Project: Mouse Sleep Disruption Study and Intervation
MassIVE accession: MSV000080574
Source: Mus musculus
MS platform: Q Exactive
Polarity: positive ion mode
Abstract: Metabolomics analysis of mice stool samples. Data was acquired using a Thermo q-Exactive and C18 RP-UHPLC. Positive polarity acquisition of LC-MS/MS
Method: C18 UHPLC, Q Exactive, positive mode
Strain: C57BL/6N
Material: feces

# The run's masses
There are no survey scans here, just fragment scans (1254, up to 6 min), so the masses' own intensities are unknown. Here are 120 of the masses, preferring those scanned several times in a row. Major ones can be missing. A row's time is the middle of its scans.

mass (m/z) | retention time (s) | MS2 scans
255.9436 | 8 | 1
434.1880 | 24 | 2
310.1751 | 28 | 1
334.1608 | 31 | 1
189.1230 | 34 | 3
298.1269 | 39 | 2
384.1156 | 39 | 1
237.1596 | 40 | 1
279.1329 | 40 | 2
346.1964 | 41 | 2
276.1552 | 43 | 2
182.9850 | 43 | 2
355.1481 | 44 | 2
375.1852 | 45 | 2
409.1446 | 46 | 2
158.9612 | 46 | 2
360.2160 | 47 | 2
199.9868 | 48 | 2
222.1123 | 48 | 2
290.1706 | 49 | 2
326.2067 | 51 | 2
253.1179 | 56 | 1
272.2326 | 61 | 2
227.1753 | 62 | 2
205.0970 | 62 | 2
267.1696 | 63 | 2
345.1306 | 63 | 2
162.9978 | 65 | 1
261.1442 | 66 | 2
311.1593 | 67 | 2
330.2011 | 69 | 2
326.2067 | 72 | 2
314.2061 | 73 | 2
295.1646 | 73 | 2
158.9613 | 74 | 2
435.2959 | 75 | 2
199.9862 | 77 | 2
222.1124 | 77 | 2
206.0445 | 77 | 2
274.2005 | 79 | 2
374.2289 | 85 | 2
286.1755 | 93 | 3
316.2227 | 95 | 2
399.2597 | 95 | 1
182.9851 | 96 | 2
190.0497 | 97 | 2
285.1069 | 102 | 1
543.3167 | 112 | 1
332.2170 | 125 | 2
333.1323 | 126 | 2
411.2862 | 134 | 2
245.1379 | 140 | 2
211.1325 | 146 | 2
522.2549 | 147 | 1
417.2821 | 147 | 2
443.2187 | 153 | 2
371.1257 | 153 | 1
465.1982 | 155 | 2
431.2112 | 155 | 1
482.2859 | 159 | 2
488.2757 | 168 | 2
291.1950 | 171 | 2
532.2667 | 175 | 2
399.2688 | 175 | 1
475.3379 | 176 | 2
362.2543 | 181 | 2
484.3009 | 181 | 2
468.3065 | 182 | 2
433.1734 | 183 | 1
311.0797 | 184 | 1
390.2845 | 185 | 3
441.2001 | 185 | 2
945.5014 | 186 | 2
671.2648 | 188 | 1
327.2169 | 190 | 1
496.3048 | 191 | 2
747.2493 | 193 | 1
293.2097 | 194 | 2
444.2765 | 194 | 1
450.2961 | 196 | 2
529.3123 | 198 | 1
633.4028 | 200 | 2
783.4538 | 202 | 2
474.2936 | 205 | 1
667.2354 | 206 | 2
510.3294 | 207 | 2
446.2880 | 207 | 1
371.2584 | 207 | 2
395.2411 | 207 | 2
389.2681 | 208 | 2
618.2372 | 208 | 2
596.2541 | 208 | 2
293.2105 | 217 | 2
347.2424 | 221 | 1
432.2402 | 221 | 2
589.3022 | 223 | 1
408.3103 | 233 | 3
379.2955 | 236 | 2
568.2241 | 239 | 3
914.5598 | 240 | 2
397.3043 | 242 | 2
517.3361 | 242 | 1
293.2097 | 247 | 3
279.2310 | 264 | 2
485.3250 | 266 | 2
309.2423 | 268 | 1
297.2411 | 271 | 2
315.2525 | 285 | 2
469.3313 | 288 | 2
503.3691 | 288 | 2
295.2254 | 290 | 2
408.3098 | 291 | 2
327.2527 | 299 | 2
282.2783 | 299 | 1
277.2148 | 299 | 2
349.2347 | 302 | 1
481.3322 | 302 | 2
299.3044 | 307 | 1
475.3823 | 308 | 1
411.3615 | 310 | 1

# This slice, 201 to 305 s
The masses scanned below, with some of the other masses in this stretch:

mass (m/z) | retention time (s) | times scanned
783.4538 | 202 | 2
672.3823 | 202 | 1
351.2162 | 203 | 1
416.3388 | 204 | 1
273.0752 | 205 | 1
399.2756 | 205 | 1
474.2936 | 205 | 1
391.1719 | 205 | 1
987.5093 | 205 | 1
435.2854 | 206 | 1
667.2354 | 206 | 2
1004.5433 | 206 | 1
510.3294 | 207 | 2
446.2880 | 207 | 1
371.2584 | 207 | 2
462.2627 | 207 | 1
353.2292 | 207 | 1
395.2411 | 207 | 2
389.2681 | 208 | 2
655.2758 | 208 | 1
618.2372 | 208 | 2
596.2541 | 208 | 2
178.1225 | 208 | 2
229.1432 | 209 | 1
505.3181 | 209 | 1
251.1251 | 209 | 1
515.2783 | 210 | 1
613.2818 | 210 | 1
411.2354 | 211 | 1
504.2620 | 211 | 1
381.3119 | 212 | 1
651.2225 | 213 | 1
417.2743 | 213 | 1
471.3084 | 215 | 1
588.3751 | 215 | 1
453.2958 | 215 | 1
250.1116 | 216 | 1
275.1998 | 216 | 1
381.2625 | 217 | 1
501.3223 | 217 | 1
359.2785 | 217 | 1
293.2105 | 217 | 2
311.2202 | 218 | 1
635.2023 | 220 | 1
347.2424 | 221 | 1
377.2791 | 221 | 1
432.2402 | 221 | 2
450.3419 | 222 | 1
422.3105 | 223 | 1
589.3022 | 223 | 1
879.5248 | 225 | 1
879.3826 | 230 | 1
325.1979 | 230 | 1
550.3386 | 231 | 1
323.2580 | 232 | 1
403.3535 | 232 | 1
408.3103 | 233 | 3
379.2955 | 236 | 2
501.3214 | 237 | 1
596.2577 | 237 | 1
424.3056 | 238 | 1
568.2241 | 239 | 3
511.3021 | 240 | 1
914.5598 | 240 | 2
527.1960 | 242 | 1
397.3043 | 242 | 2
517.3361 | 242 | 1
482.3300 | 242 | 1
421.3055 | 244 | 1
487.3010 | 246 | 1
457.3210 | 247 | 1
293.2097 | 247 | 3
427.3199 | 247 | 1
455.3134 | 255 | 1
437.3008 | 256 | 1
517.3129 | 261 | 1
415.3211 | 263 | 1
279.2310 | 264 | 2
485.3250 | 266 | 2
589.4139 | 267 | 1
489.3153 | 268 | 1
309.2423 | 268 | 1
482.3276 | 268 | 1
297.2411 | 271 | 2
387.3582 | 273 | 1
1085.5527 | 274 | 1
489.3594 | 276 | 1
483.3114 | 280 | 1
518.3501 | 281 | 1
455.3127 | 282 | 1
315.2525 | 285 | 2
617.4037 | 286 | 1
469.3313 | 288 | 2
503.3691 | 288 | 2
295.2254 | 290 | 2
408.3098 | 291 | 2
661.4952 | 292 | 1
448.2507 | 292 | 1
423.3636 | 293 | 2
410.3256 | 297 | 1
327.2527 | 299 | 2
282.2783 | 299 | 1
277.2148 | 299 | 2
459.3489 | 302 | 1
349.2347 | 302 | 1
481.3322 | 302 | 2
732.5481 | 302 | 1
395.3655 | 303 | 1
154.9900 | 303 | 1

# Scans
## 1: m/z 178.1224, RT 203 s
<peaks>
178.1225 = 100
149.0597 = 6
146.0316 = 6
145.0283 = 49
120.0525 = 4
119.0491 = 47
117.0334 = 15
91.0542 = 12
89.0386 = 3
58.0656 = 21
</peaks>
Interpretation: Likely formula C11H16NO ([M]+, ion C11H16NO+). Confidence 0.83.
Possible structures for C11H16NO [M]+ (probability): (3-formylphenyl)methyl-trimethylazanium, C[N+](C)(C)Cc1cccc(C=O)c1: 0.22; trimethyl(phenacyl)azanium, C[N+](C)(C)CC(=O)c1ccccc1: 0.17; (2-formylphenyl)methyl-trimethylazanium, C[N+](C)(C)Cc1ccccc1C=O: 0.10; (4-formylphenyl)methyl-trimethylazanium, C[N+](C)(C)Cc1ccc(C=O)cc1: 0.04; other: 0.47
Peak assignments: 58.0656 = C3H8N+; 89.0386 = C7H5+ (C4H11NO lost); 91.0542 = C7H7+ (C4H9NO lost); 119.0491 = C8H7O+ (C3H9N lost); 178.1225 = C11H16NO+ (precursor)

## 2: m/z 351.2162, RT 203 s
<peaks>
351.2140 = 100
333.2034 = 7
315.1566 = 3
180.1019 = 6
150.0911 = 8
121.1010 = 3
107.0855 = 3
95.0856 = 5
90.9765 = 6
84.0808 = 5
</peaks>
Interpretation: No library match. No formula scored well. By mass alone: 121.1010 C9H13+, 107.0855 C8H11+, 95.0856 C7H11+, 84.0808 C5H10N+. Commonly read as 84.0808 (lysine or pipecolate immonium), though other structures fit.

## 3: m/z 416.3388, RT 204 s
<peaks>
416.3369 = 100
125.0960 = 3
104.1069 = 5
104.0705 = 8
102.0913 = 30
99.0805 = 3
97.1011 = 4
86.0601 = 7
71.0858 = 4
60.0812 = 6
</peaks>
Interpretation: Best ion formula, uncertain: C23H46NO5+. A better scan would help confirm this. Confidence 0.71.
Peak assignments: 60.0812 = C3H10N+; 71.0858 = C5H11+; 86.0601 = C4H8NO+; 97.1011 = C7H13+; 99.0805 = C6H11O+; 102.0913 = C5H12NO+; 104.0705 = C4H10NO2+; 104.1069 = C5H14NO+; 125.0960 = C8H13O+; 416.3369 = C23H46NO5+ (precursor)

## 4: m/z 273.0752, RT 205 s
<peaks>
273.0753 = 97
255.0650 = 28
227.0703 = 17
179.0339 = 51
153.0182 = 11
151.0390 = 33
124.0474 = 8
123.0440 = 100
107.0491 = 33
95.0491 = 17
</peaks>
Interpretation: Tentatively BIDD:ER0071, O=C1c2c(O)cc(O)cc2OCC1c1ccc(O)cc1 (C15H12O5, [M+H]+). Confidence 0.53. Class: Isoflavonoids.
Possible structures for C15H12O5 [M+H]+ (probability): BIDD:ER0071, O=C1c2c(O)cc(O)cc2OCC1c1ccc(O)cc1: 0.53; 6-Hydroxydihydrodaidzein, O=C1c2cc(O)c(O)cc2OCC1c1ccc(O)cc1: 0.18; 8-Hydroxydihydrodaidzein, O=C1c2ccc(O)c(O)c2OCC1c1ccc(O)cc1: 0.05; 7,8-dihydroxy-3-(4-hydroxyphenyl)-3,4-dihydrochromen-2-one, O=C1Oc2c(ccc(O)c2O)CC1c1ccc(O)cc1: 0.04; other: 0.20
Peak assignments: 95.0491 = C6H7O+; 107.0491 = C7H7O+; 123.0440 = C7H7O2+; 151.0390 = C8H7O3+; 153.0182 = C7H5O4+; 179.0339 = C9H7O4+ (C6H6O lost); 227.0703 = C14H11O3+ (CH2O2 lost); 255.0650 = C15H11O4+ (H2O lost); 273.0753 = C15H13O5+ (precursor)

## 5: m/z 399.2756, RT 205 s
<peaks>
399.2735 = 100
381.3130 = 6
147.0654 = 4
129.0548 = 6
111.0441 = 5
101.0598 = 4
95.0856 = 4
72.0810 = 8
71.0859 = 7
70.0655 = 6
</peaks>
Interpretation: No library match. No formula scored well. By mass alone: 95.0856 C7H11+, 72.0810 C4H10N+, 71.0859 C5H11+, 70.0655 C4H8N+. Commonly read as 70.0655 (proline immonium), though other structures fit.

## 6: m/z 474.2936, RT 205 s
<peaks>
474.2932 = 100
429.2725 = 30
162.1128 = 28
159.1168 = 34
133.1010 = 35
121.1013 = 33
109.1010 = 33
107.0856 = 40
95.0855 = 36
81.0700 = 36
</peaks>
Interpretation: Likely formula C24H41N3O5 ([M+Na]+, ion C24H41N3NaO5+). Confidence 0.86. Class: Carboxylic acids and derivatives. Another ion of the same compound would help confirm this.
Peak assignments: 81.0700 = C6H9+; 95.0855 = C7H11+; 107.0856 = C8H11+; 109.1010 = C8H13+; 121.1013 = C9H13+; 133.1010 = C10H13+; 159.1168 = C12H15+; 162.1128 = C7H16NO3+; 429.2725 = C23H38N2NaO4+ (CH3NO lost); 474.2932 = C24H41N3NaO5+ (precursor)

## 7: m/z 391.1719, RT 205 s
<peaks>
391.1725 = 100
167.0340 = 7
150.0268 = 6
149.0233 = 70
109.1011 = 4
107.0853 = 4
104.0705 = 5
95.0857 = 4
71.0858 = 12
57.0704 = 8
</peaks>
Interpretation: Likely formula C19H28O7 ([M+Na]+, ion C19H28NaO7+). Another ion of the same compound would help confirm this. Confidence 0.72.
Peak assignments: 57.0704 = C4H9+; 71.0858 = C5H11+; 95.0857 = C7H11+; 107.0853 = C8H11+; 109.1011 = C8H13+; 149.0233 = C8H5O3+; 167.0340 = C8H7O4+; 391.1725 = C19H28NaO7+ (precursor)

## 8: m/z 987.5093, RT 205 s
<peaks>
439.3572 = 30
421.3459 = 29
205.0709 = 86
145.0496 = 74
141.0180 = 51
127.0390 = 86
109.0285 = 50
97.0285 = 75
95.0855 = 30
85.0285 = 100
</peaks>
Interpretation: Composition C49H79O20+; not identified further. Confidence 0.92. Class: Prenol lipids.
Peak assignments: 85.0285 = C4H5O2+; 95.0855 = C7H11+; 97.0285 = C5H5O2+; 109.0285 = C6H5O2+; 127.0390 = C6H7O3+; 141.0180 = C6H5O4+; 145.0496 = C6H9O4+; 205.0709 = C8H13O6+; 421.3459 = C30H45O+; 439.3572 = C30H47O2+

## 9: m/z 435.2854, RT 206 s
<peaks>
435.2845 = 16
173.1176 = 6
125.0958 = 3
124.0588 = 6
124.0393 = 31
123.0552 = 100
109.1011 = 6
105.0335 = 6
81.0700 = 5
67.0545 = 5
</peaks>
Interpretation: Best ion formula, uncertain: C24H39N2O5+. A better scan would help confirm this. Confidence 0.70.
Peak assignments: 67.0545 = C5H7+; 81.0700 = C6H9+; 105.0335 = C7H5O+; 109.1011 = C8H13+; 123.0552 = C6H7N2O+; 124.0393 = C6H6NO2+; 173.1176 = C9H17O3+; 435.2845 = C24H39N2O5+ (precursor)

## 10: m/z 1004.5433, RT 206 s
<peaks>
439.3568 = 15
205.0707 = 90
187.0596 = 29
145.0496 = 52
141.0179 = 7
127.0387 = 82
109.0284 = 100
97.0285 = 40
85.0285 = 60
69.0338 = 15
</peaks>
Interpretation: Likely formula C49H78O20 ([M+NH4]+, ion C49H82NO20+). Confidence 0.98.
Peak assignments: 69.0338 = C4H5O+; 85.0285 = C4H5O2+; 97.0285 = C5H5O2+; 109.0284 = C6H5O2+; 127.0387 = C6H7O3+; 141.0179 = C6H5O4+; 145.0496 = C6H9O4+; 187.0596 = C8H11O5+; 205.0707 = C8H13O6+; 439.3568 = C30H47O2+

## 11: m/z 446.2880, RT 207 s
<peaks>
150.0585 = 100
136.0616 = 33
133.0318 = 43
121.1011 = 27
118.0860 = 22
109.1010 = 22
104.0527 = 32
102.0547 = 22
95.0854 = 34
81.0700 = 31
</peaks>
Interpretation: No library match. No formula scored well. By mass alone: 121.1011 C9H13+, 118.0860 C5H12NO2+, 109.1010 C8H13+, 102.0547 C4H8NO2+, 95.0854 C7H11+, 81.0700 C6H9+.

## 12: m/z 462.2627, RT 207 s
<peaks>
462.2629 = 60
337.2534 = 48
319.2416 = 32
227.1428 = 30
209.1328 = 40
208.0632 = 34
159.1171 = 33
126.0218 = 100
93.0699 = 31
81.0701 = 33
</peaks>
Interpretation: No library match. No formula scored well. By mass alone: 159.1171 C12H15+, 93.0699 C7H9+, 81.0701 C6H9+.

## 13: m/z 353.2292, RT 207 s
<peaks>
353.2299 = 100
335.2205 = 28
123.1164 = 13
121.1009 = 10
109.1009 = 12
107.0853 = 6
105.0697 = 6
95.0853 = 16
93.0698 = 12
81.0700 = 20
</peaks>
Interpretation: Best ion formula, uncertain: C20H33O5+. A better scan would help confirm this. Confidence 0.70.
Peak assignments: 81.0700 = C6H9+; 93.0698 = C7H9+; 95.0853 = C7H11+; 105.0697 = C8H9+; 107.0853 = C8H11+; 109.1009 = C8H13+; 121.1009 = C9H13+; 123.1164 = C9H15+; 335.2205 = C20H31O4+ (H2O lost); 353.2299 = C20H33O5+ (precursor)

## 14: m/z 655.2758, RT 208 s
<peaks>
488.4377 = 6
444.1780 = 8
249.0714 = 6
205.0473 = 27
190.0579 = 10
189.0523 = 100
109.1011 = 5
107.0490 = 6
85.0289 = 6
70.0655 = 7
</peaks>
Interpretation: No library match. No formula scored well. By mass alone: 109.1011 C8H13+, 85.0289 C4H5O2+, 70.0655 C4H8N+.

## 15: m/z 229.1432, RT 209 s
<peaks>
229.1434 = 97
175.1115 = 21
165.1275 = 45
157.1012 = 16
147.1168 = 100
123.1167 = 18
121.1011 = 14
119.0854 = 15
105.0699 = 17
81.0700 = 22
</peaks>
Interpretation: Tentative: FA 12:2;O2 (C12H20O4, [M+H]+). Class: fatty acid.
Peak assignments: 81.0700 = C6H9+; 105.0699 = C8H9+; 119.0854 = C9H11+; 121.1011 = C9H13+; 123.1167 = C9H15+; 147.1168 = C11H15+; 157.1012 = C12H13+; 165.1275 = C11H17O+ (CH2O2 + H2O lost); 175.1115 = C12H15O+ (3 H2O lost); 229.1434 = C12H21O4+ (precursor)

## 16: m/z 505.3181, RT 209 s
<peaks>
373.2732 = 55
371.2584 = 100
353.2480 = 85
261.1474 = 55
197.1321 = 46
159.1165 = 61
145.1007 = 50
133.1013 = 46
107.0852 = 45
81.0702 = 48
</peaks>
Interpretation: Likely formula C29H44O7 ([M+H]+, ion C29H45O7+). A better scan would help confirm this. Confidence 0.88.
Peak assignments: 81.0702 = C6H9+; 107.0852 = C8H11+; 133.1013 = C10H13+; 145.1007 = C11H13+; 159.1165 = C12H15+; 197.1321 = C15H17+; 261.1474 = C16H21O3+; 353.2480 = C24H33O2+; 371.2584 = C24H35O3+; 373.2732 = C24H37O3+

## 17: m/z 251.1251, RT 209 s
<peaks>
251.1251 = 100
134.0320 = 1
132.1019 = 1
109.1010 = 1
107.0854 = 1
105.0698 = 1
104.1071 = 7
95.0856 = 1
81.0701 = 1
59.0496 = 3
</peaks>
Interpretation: Comes out with scan 15, and the two masses fit one molecule, C12H20O4, as [M+H]+ there and [M+Na]+ here. So this ion is probably C12H20NaO4+.

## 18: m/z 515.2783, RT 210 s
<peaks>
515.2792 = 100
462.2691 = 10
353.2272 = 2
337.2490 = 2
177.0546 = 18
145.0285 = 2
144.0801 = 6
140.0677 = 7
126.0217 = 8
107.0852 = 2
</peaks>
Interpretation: Best ion formula, uncertain: C24H44NaO10+. Another ion of the same compound would help confirm this. Confidence 0.64.
Peak assignments: 107.0852 = C8H11+; 145.0285 = C9H5O2+; 177.0546 = C10H9O3+; 353.2272 = C18H34NaO5+; 515.2792 = C24H44NaO10+ (precursor)

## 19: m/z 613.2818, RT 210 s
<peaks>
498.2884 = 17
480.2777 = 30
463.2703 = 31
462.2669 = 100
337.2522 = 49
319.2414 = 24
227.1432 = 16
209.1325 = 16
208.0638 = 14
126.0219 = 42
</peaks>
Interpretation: Tentatively 3-Sulfocholyltaurine, CC(CCC(=O)NCCS(=O)(=O)O)C1CCC2C3C(O)CC4CC(OS(=O)(=O)O)CCC4(C)C3CC(O)C12C or a related isomer (C26H45NO10S2, [M+NH4]+). Confidence 0.52. Class: Steroids and steroid derivatives.
Possible structures for C26H45NO10S2 [M+NH4]+ (probability): 3-Sulfocholyltaurine, CC(CCC(=O)NCCS(=O)(=O)O)C1CCC2C3C(O)CC4CC(OS(=O)(=O)O)CCC4(C)C3CC(O)C12C: 0.24; CC(CCC(=O)NCCS(=O)(=O)O)C1CCC2C3C(OS(=O)(=O)O)CC4CC(O)CCC4(C)C3CC(O)C12C: 0.14; CC(CCC(=O)NCCS(=O)(=O)O)C1CCC2C3C(O)CC4CC(O)CCC4(C)C3CC(OS(=O)(=O)O)C12C (in silico): 0.03; other: 0.59
Peak assignments: 126.0219 = C2H8NO3S+; 208.0638 = C7H14NO4S+; 227.1432 = C16H19O+; 498.2884 = C23H48NO6S2+

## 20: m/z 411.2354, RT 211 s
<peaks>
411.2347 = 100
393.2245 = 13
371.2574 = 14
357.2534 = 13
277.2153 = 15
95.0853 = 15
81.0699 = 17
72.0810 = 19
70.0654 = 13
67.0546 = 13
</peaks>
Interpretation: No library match. No formula scored well. Precursor loses H2O to 393.2245. By mass alone: 95.0853 C7H11+, 81.0699 C6H9+, 72.0810 C4H10N+, 70.0654 C4H8N+, 67.0546 C5H7+. Commonly read as 70.0654 (proline immonium), though other structures fit.

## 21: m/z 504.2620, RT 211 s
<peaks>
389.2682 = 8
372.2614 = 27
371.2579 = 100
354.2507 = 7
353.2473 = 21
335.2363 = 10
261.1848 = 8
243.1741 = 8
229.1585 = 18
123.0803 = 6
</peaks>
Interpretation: Composition C24H42NO8S+; not identified further.

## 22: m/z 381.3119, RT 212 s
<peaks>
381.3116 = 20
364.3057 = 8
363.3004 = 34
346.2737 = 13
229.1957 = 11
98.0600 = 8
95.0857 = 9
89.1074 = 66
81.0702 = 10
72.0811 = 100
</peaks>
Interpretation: Likely formula C22H40N2O3 ([M+H]+, ion C22H41N2O3+). Confidence 0.82.
Possible structures for C22H40N2O3 [M+H]+ (probability): CCCCCC(O)C=CC1CCC(=O)C1CCCCC(=O)NCCCCN (in silico): 0.11; other: 0.89
Peak assignments: 72.0811 = C4H10N+; 81.0702 = C6H9+; 89.1074 = C4H13N2+; 95.0857 = C7H11+; 98.0600 = C5H8NO+; 346.2737 = C22H36NO2+ (H2O + NH3 lost); 363.3004 = C22H39N2O2+ (H2O lost); 381.3116 = C22H41N2O3+ (precursor)

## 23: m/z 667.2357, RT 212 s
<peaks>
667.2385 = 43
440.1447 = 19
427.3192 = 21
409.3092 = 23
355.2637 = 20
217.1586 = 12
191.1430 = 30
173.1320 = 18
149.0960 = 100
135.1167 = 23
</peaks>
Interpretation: Likely formula C33H40O13 ([M+Na]+, ion C33H40NaO13+). Another ion of the same compound would help confirm this. Confidence 0.86.
Peak assignments: 135.1167 = C10H15+; 149.0960 = C10H13O+; 173.1320 = C13H17+; 191.1430 = C13H19O+; 217.1586 = C15H21O+; 355.2637 = C24H35O2+; 667.2385 = C33H40NaO13+ (precursor)

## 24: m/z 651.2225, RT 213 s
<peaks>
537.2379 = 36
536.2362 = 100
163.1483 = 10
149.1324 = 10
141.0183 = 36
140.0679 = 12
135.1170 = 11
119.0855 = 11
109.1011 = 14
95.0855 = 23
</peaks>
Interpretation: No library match. Formula candidates: C26H39N2O17+ 0.11. By mass alone: 163.1483 C12H19+, 149.1324 C11H17+, 135.1170 C10H15+, 119.0855 C9H11+, 109.1011 C8H13+, 95.0855 C7H11+.

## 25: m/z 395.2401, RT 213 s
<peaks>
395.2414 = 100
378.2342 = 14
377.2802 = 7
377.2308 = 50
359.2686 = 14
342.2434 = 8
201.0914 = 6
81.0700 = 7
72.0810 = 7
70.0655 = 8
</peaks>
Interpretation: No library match. No formula scored well. Precursor loses H2O to 377.2308. By mass alone: 81.0700 C6H9+, 72.0810 C4H10N+, 70.0655 C4H8N+. Commonly read as 70.0655 (proline immonium), though other structures fit.

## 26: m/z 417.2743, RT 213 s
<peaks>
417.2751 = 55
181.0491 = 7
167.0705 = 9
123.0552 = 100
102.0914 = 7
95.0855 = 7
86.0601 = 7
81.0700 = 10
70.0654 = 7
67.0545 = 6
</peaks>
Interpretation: Best ion formula, uncertain: C22H38N2NaO4+. Another ion of the same compound would help confirm this. Confidence 0.54.
Peak assignments: 67.0545 = C5H7+; 70.0654 = C4H8N+; 81.0700 = C6H9+; 86.0601 = C4H8NO+; 95.0855 = C7H11+; 102.0914 = C5H12NO+; 123.0552 = C6H7N2O+; 167.0705 = C9H11O3+; 181.0491 = C9H9O4+; 417.2751 = C22H38N2NaO4+ (precursor)

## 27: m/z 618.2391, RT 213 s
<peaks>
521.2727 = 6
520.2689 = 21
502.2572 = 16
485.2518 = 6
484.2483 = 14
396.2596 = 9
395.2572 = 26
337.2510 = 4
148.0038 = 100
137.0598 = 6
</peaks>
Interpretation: Tentatively 3-Sulfocholyltaurine, CC(CCC(=O)NCCS(=O)(=O)O)C1CCC2C3C(O)CC4CC(OS(=O)(=O)O)CCC4(C)C3CC(O)C12C or a related isomer (C26H45NO10S2, [M+Na]+). Confidence 0.52. Class: Steroids and steroid derivatives.
Possible structures for C26H45NO10S2 [M+Na]+ (probability): 3-Sulfocholyltaurine, CC(CCC(=O)NCCS(=O)(=O)O)C1CCC2C3C(O)CC4CC(OS(=O)(=O)O)CCC4(C)C3CC(O)C12C: 0.10; CC(CCC(=O)NCCS(=O)(=O)O)C1CCC2C3C(OS(=O)(=O)O)CC4CC(O)CCC4(C)C3CC(O)C12C: 0.09; CC(CCC(=O)NCCS(=O)(=O)O)C1CCC2C3C(OS(=O)(=O)O)C(O)C4CC(O)CCC4(C)C3CCC12C: 0.07; other: 0.74
Peak assignments: 137.0598 = C8H9O2+; 520.2689 = C26H43NNaO6S+ (H2O4S lost)

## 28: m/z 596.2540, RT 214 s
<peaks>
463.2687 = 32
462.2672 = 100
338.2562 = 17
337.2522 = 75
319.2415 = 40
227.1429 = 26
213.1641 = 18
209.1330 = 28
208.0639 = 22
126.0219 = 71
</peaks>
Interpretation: Comes out with scan 27, and together they fit one molecule, C26H45NO10S2, as [M+Na]+ there and [M+H]+ here. Tentatively 3-Sulfocholyltaurine, CC(CCC(=O)NCCS(=O)(=O)O)C1CCC2C3C(O)CC4CC(OS(=O)(=O)O)CCC4(C)C3CC(O)C12C or a related isomer (C26H45NO10S2, [M+H]+). Confidence 0.52. Class: Steroids and steroid derivatives.
Possible structures for C26H45NO10S2 [M+H]+ (probability): 3-Sulfocholyltaurine, CC(CCC(=O)NCCS(=O)(=O)O)C1CCC2C3C(O)CC4CC(OS(=O)(=O)O)CCC4(C)C3CC(O)C12C: 0.26; CC(CCC(=O)NCCS(=O)(=O)O)C1CCC2C3C(OS(=O)(=O)O)CC4CC(O)CCC4(C)C3CC(O)C12C: 0.13; CC(CCC(=O)NCCS(=O)(=O)O)C1CCC2C3C(OS(=O)(=O)O)C(O)C4CC(O)CCC4(C)C3CCC12C: 0.06; other: 0.55
Peak assignments: 126.0219 = C2H8NO3S+; 208.0639 = C7H14NO4S+; 209.1330 = C16H17+; 213.1641 = C16H21+; 227.1429 = C16H19O+; 319.2415 = C24H31+; 337.2522 = C24H33O+

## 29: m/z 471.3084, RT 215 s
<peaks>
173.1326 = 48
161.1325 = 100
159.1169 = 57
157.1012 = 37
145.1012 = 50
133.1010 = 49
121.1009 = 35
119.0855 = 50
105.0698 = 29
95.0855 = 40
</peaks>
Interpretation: Likely formula C29H42O5 ([M+H]+, ion C29H43O5+). Confidence 0.86.
Peak assignments: 95.0855 = C7H11+; 105.0698 = C8H9+; 119.0855 = C9H11+; 121.1009 = C9H13+; 133.1010 = C10H13+; 145.1012 = C11H13+; 157.1012 = C12H13+; 159.1169 = C12H15+; 161.1325 = C12H17+; 173.1326 = C13H17+

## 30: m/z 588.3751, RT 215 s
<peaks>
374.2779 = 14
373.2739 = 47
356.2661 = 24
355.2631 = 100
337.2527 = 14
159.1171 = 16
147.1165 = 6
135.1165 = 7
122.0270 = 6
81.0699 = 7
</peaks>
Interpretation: Likely formula C30H50O10 ([M+NH4]+, ion C30H54NO10+). Some main peaks are unassigned, so the spectrum may be mixed.

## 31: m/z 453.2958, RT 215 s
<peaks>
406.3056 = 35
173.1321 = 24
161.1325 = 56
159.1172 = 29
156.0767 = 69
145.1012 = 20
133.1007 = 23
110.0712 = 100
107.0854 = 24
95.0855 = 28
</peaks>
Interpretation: Best ion formula, uncertain: C29H41O4+. A better scan would help confirm this. Confidence 0.80.
Peak assignments: 95.0855 = C7H11+; 107.0854 = C8H11+; 133.1007 = C10H13+; 145.1012 = C11H13+; 159.1172 = C12H15+; 161.1325 = C12H17+; 173.1321 = C13H17+

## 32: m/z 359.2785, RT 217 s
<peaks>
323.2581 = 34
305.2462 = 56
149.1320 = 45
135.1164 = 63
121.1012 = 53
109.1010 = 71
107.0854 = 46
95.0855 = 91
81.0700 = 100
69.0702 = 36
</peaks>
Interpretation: Likely formula C20H38O5 ([M+H]+, ion C20H39O5+). Confidence 0.93.
Peak assignments: 69.0702 = C5H9+; 81.0700 = C6H9+; 95.0855 = C7H11+; 107.0854 = C8H11+; 109.1010 = C8H13+; 121.1012 = C9H13+; 135.1164 = C10H15+; 149.1320 = C11H17+; 305.2462 = C20H33O2+ (3 H2O lost); 323.2581 = C20H35O3+ (2 H2O lost)

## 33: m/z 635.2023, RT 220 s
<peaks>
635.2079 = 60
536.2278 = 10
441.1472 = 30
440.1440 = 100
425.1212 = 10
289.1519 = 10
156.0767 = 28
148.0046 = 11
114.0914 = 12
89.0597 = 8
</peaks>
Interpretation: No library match. No formula scored well. By mass alone: 89.0597 C4H9O2+.

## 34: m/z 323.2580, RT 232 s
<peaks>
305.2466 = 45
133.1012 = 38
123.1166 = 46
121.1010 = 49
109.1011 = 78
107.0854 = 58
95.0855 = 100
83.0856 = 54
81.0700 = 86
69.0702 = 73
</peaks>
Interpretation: Level 3: related to FA 20:4, with +H2O (+18.0106 Da). 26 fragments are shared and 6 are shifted. That gives C20H35O3+. Treat the relationship as a lead only.
Peak assignments: 69.0702 = C5H9+; 81.0700 = C6H9+; 83.0856 = C6H11+; 95.0855 = C7H11+; 107.0854 = C8H11+; 109.1011 = C8H13+; 121.1010 = C9H13+; 123.1166 = C9H15+; 133.1012 = C10H13+; 305.2466 = C20H33O2+ (H2O lost)

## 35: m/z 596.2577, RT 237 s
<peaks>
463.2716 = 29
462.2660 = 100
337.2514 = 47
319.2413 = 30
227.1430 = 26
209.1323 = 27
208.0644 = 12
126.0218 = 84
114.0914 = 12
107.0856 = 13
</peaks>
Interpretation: Tentatively 3-Sulfocholyltaurine, CC(CCC(=O)NCCS(=O)(=O)O)C1CCC2C3C(O)CC4CC(OS(=O)(=O)O)CCC4(C)C3CC(O)C12C or a related isomer (C26H45NO10S2, [M+H]+). Confidence 0.52. Class: Steroids and steroid derivatives.
Possible structures for C26H45NO10S2 [M+H]+ (probability): 3-Sulfocholyltaurine, CC(CCC(=O)NCCS(=O)(=O)O)C1CCC2C3C(O)CC4CC(OS(=O)(=O)O)CCC4(C)C3CC(O)C12C: 0.22; CC(CCC(=O)NCCS(=O)(=O)O)C1CCC2C3C(OS(=O)(=O)O)CC4CC(O)CCC4(C)C3CC(O)C12C: 0.08; CC(CCC(=O)NCCS(=O)(=O)O)C1CCC2C3C(OS(=O)(=O)O)C(O)C4CC(O)CCC4(C)C3CCC12C: 0.03; other: 0.67
Peak assignments: 107.0856 = C8H11+; 114.0914 = C6H12NO+; 126.0218 = C2H8NO3S+; 208.0644 = C7H14NO4S+; 209.1323 = C16H17+; 227.1430 = C16H19O+; 319.2413 = C24H31+; 337.2514 = C24H33O+

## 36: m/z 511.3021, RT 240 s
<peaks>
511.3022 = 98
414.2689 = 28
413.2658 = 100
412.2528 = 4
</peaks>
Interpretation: Likely formula C29H44O6 ([M+Na]+, ion C29H44NaO6+). Confidence 0.95.

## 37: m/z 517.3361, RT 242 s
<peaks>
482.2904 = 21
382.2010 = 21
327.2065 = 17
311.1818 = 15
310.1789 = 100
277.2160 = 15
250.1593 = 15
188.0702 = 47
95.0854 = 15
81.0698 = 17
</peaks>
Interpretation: Best ion formula, uncertain: C23H45N6O7+. The call may need more than this one scan. Confidence 0.55.
Peak assignments: 81.0698 = C6H9+; 95.0854 = C7H11+; 188.0702 = C11H10NO2+; 250.1593 = C18H20N+; 277.2160 = C18H29O2+; 310.1789 = C20H24NO2+; 327.2065 = C20H27N2O2+

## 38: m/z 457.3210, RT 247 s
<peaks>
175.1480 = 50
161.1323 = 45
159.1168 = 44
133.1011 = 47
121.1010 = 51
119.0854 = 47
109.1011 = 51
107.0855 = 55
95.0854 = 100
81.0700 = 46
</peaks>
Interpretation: Formula C31H40N2O ([M+H]+), rings plus double bonds: 13. No structure assigned.
Peak assignments: 81.0700 = C6H9+; 95.0854 = C7H11+; 107.0855 = C8H11+; 109.1011 = C8H13+; 119.0854 = C9H11+; 121.1010 = C9H13+; 133.1011 = C10H13+; 159.1168 = C12H15+; 161.1323 = C12H17+; 175.1480 = C13H19+

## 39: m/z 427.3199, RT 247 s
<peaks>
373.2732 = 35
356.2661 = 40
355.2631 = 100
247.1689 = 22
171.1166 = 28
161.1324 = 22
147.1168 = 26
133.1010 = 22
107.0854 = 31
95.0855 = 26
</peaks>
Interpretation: Composition C28H43O3+; not identified further. Confidence 0.96. Class: Steroids and steroid derivatives.
Possible structures for C28H46O5 [M+H-2H2O]+ (probability): CC(CCC(=O)OCC=CCO)C1CCC2C3CCC4CC(O)CCC4(C)C3CC(O)C12C: 0.25; CC(CCC(=O)OCC=CCO)C1CCC2C3C(O)CC4CCCCC4(C)C3CC(O)C12C: 0.08; CC(CCC(=O)OC(C)(C)C)C1CCC2C3C(O)CC4CC(=O)CCC4(C)C3CC(O)C12C (in silico): 0.05; other: 0.62
Peak assignments: 95.0855 = C7H11+; 107.0854 = C8H11+; 133.1010 = C10H13+; 147.1168 = C11H15+; 161.1324 = C12H17+; 171.1166 = C13H15+; 247.1689 = C16H23O2+; 355.2631 = C24H35O2+ (C4H8O lost); 373.2732 = C24H37O3+ (C4H6 lost)

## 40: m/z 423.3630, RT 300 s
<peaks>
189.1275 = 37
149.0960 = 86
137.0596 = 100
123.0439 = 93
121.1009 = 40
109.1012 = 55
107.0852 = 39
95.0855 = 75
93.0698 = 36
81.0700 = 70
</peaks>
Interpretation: Best ion formula, uncertain: C30H47O+. Confidence 0.66.
Peak assignments: 81.0700 = C6H9+; 93.0698 = C7H9+; 95.0855 = C7H11+; 107.0852 = C8H11+; 109.1012 = C8H13+; 121.1009 = C9H13+; 149.0960 = C10H13O+; 189.1275 = C13H17O+

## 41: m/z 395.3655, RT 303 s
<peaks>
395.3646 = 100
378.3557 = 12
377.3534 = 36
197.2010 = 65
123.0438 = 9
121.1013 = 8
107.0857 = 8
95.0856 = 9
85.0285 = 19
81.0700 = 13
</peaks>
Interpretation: Best ion formula, uncertain: C24H47N2O2+. Confidence 0.83.
Peak assignments: 81.0700 = C6H9+; 85.0285 = C4H5O2+; 95.0856 = C7H11+; 107.0857 = C8H11+; 121.1013 = C9H13+; 123.0438 = C7H7O2+; 197.2010 = C12H25N2+; 377.3534 = C24H45N2O+ (H2O lost); 395.3646 = C24H47N2O2+ (precursor)

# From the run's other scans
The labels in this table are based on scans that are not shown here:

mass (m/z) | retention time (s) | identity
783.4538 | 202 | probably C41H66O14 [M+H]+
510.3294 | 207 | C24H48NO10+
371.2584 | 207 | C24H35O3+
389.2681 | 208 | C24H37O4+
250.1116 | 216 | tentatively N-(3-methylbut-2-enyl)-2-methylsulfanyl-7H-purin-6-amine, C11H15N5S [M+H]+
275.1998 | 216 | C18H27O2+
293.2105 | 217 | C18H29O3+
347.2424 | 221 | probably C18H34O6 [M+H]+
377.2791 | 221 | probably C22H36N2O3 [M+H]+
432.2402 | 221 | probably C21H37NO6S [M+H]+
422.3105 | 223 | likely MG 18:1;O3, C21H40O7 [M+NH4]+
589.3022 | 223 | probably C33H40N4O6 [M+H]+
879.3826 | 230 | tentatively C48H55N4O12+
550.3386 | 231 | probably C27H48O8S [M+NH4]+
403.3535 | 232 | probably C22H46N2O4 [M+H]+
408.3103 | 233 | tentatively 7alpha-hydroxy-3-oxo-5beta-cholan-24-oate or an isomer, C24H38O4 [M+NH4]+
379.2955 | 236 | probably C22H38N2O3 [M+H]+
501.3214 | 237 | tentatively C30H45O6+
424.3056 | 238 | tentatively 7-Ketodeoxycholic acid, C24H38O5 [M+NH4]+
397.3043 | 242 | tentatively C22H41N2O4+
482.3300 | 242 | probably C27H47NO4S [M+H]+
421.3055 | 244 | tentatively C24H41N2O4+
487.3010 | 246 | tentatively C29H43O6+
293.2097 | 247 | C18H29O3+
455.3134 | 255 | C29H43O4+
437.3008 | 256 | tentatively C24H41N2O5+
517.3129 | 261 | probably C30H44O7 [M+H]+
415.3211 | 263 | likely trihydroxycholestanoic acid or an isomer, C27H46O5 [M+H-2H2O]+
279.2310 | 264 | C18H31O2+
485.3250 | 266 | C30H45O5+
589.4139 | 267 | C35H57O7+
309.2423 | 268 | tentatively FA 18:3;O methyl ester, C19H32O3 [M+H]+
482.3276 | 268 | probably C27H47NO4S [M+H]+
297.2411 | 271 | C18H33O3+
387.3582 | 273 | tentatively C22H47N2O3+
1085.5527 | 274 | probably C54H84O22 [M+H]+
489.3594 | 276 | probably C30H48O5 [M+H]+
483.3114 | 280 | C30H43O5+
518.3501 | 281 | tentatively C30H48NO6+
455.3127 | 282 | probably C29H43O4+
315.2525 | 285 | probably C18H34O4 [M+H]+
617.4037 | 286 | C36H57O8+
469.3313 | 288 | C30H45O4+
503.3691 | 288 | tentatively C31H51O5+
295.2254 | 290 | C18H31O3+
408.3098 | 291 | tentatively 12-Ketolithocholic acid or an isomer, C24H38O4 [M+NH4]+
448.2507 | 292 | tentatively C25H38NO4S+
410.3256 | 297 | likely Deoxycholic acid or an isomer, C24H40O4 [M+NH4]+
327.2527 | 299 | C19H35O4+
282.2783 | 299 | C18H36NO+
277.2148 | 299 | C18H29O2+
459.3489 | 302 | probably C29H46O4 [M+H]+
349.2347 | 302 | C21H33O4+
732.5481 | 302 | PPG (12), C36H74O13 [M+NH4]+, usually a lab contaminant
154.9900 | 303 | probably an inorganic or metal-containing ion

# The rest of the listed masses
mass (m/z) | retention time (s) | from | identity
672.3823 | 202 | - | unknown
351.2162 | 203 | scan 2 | unknown
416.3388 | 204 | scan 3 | tentatively C23H46NO5+
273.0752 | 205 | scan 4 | tentatively BIDD:ER0071, C15H12O5 [M+H]+
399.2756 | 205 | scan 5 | unknown
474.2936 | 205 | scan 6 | probably C24H41N3O5 [M+Na]+
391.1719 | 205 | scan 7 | probably C19H28O7 [M+Na]+
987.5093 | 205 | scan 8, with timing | probably [M+H]+ of the molecule that gives 1004.5433 (C49H78O20)
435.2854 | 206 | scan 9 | tentatively C24H39N2O5+
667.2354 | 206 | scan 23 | probably C33H40O13 [M+Na]+
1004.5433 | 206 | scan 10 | probably C49H78O20 [M+NH4]+
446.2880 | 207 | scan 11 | unknown
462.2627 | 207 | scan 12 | unknown
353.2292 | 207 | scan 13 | tentatively C20H33O5+
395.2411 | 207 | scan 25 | unknown
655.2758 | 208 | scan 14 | unknown
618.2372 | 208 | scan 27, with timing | probably [M+Na]+ of the molecule that gives 596.2541 (tentatively 3-Sulfocholyltaurine or an isomer)
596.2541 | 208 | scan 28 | tentatively 3-Sulfocholyltaurine or an isomer, C26H45NO10S2 [M+H]+
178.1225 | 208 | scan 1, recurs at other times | probably C11H16NO [M]+ (perhaps background, or a peak's tail)
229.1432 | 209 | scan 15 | tentatively FA 12:2;O2 or an isomer, C12H20O4 [M+H]+
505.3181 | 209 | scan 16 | probably C29H44O7 [M+H]+
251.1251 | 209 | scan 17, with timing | probably [M+Na]+ of the molecule that gives 229.1432 (tentatively FA 12:2;O2 or an isomer)
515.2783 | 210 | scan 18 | tentatively C24H44NaO10+
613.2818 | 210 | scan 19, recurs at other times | tentatively 3-Sulfocholyltaurine or an isomer, C26H45NO10S2 [M+NH4]+ (perhaps background, or a peak's tail)
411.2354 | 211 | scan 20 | unknown
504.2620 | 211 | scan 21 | probably C24H42NO8S+
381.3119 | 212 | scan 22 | probably C22H40N2O3 [M+H]+
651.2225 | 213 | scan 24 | unknown
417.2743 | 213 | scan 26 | tentatively C22H38N2NaO4+
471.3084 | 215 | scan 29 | probably C29H42O5 [M+H]+
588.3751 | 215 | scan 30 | probably C30H50O10 [M+NH4]+ (the spectrum may be mixed)
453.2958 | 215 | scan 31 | tentatively C29H41O4+
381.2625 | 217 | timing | probably [M+Na]+ of the molecule that gives 359.2785 (C20H38O5)
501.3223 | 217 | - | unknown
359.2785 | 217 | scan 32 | probably C20H38O5 [M+H]+
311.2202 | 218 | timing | probably [M+H-2H2O]+ of the molecule that gives 347.2424 (C18H34O6)
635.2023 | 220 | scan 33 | unknown
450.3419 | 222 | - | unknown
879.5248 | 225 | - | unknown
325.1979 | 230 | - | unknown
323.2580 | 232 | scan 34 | C20H35O3+
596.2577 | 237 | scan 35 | tentatively 3-Sulfocholyltaurine or an isomer, C26H45NO10S2 [M+H]+
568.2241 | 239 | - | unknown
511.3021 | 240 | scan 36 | probably C29H44O6 [M+Na]+
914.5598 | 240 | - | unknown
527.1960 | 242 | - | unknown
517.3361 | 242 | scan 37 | tentatively C23H45N6O7+
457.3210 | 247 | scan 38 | probably C31H40N2O [M+H]+
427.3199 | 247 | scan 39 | C28H43O3+
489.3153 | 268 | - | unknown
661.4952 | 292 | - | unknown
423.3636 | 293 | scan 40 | tentatively C30H47O+
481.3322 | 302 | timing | probably [M+Na]+ of the molecule that gives 459.3489 (C29H46O4)
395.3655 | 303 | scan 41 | tentatively C24H47N2O2+

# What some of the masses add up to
- At 206 s, 2 masses probably come from one molecule, C49H78O20: 1004.5433 [M+NH4]+ and 987.5093 [M+H]+.
- At 208 s, 2 masses probably come from one molecule, tentatively 3-Sulfocholyltaurine or an isomer (C26H45NO10S2): 596.2541 [M+H]+ and 618.2372 [M+Na]+.
- At 209 s, 2 masses probably come from one molecule, tentatively FA 12:2;O2 or an isomer (C12H20O4): 229.1432 [M+H]+ and 251.1251 [M+Na]+.
- At 217 s, 2 masses probably come from one molecule, C20H38O5: 359.2785 [M+H]+ and 381.2625 [M+Na]+.
- At 221 s, 2 masses probably come from one molecule, C18H34O6: 347.2424 [M+H]+ and 311.2202 [M+H-2H2O]+.
- At 302 s, 2 masses probably come from one molecule, C29H46O4: 459.3489 [M+H]+ and 481.3322 [M+Na]+.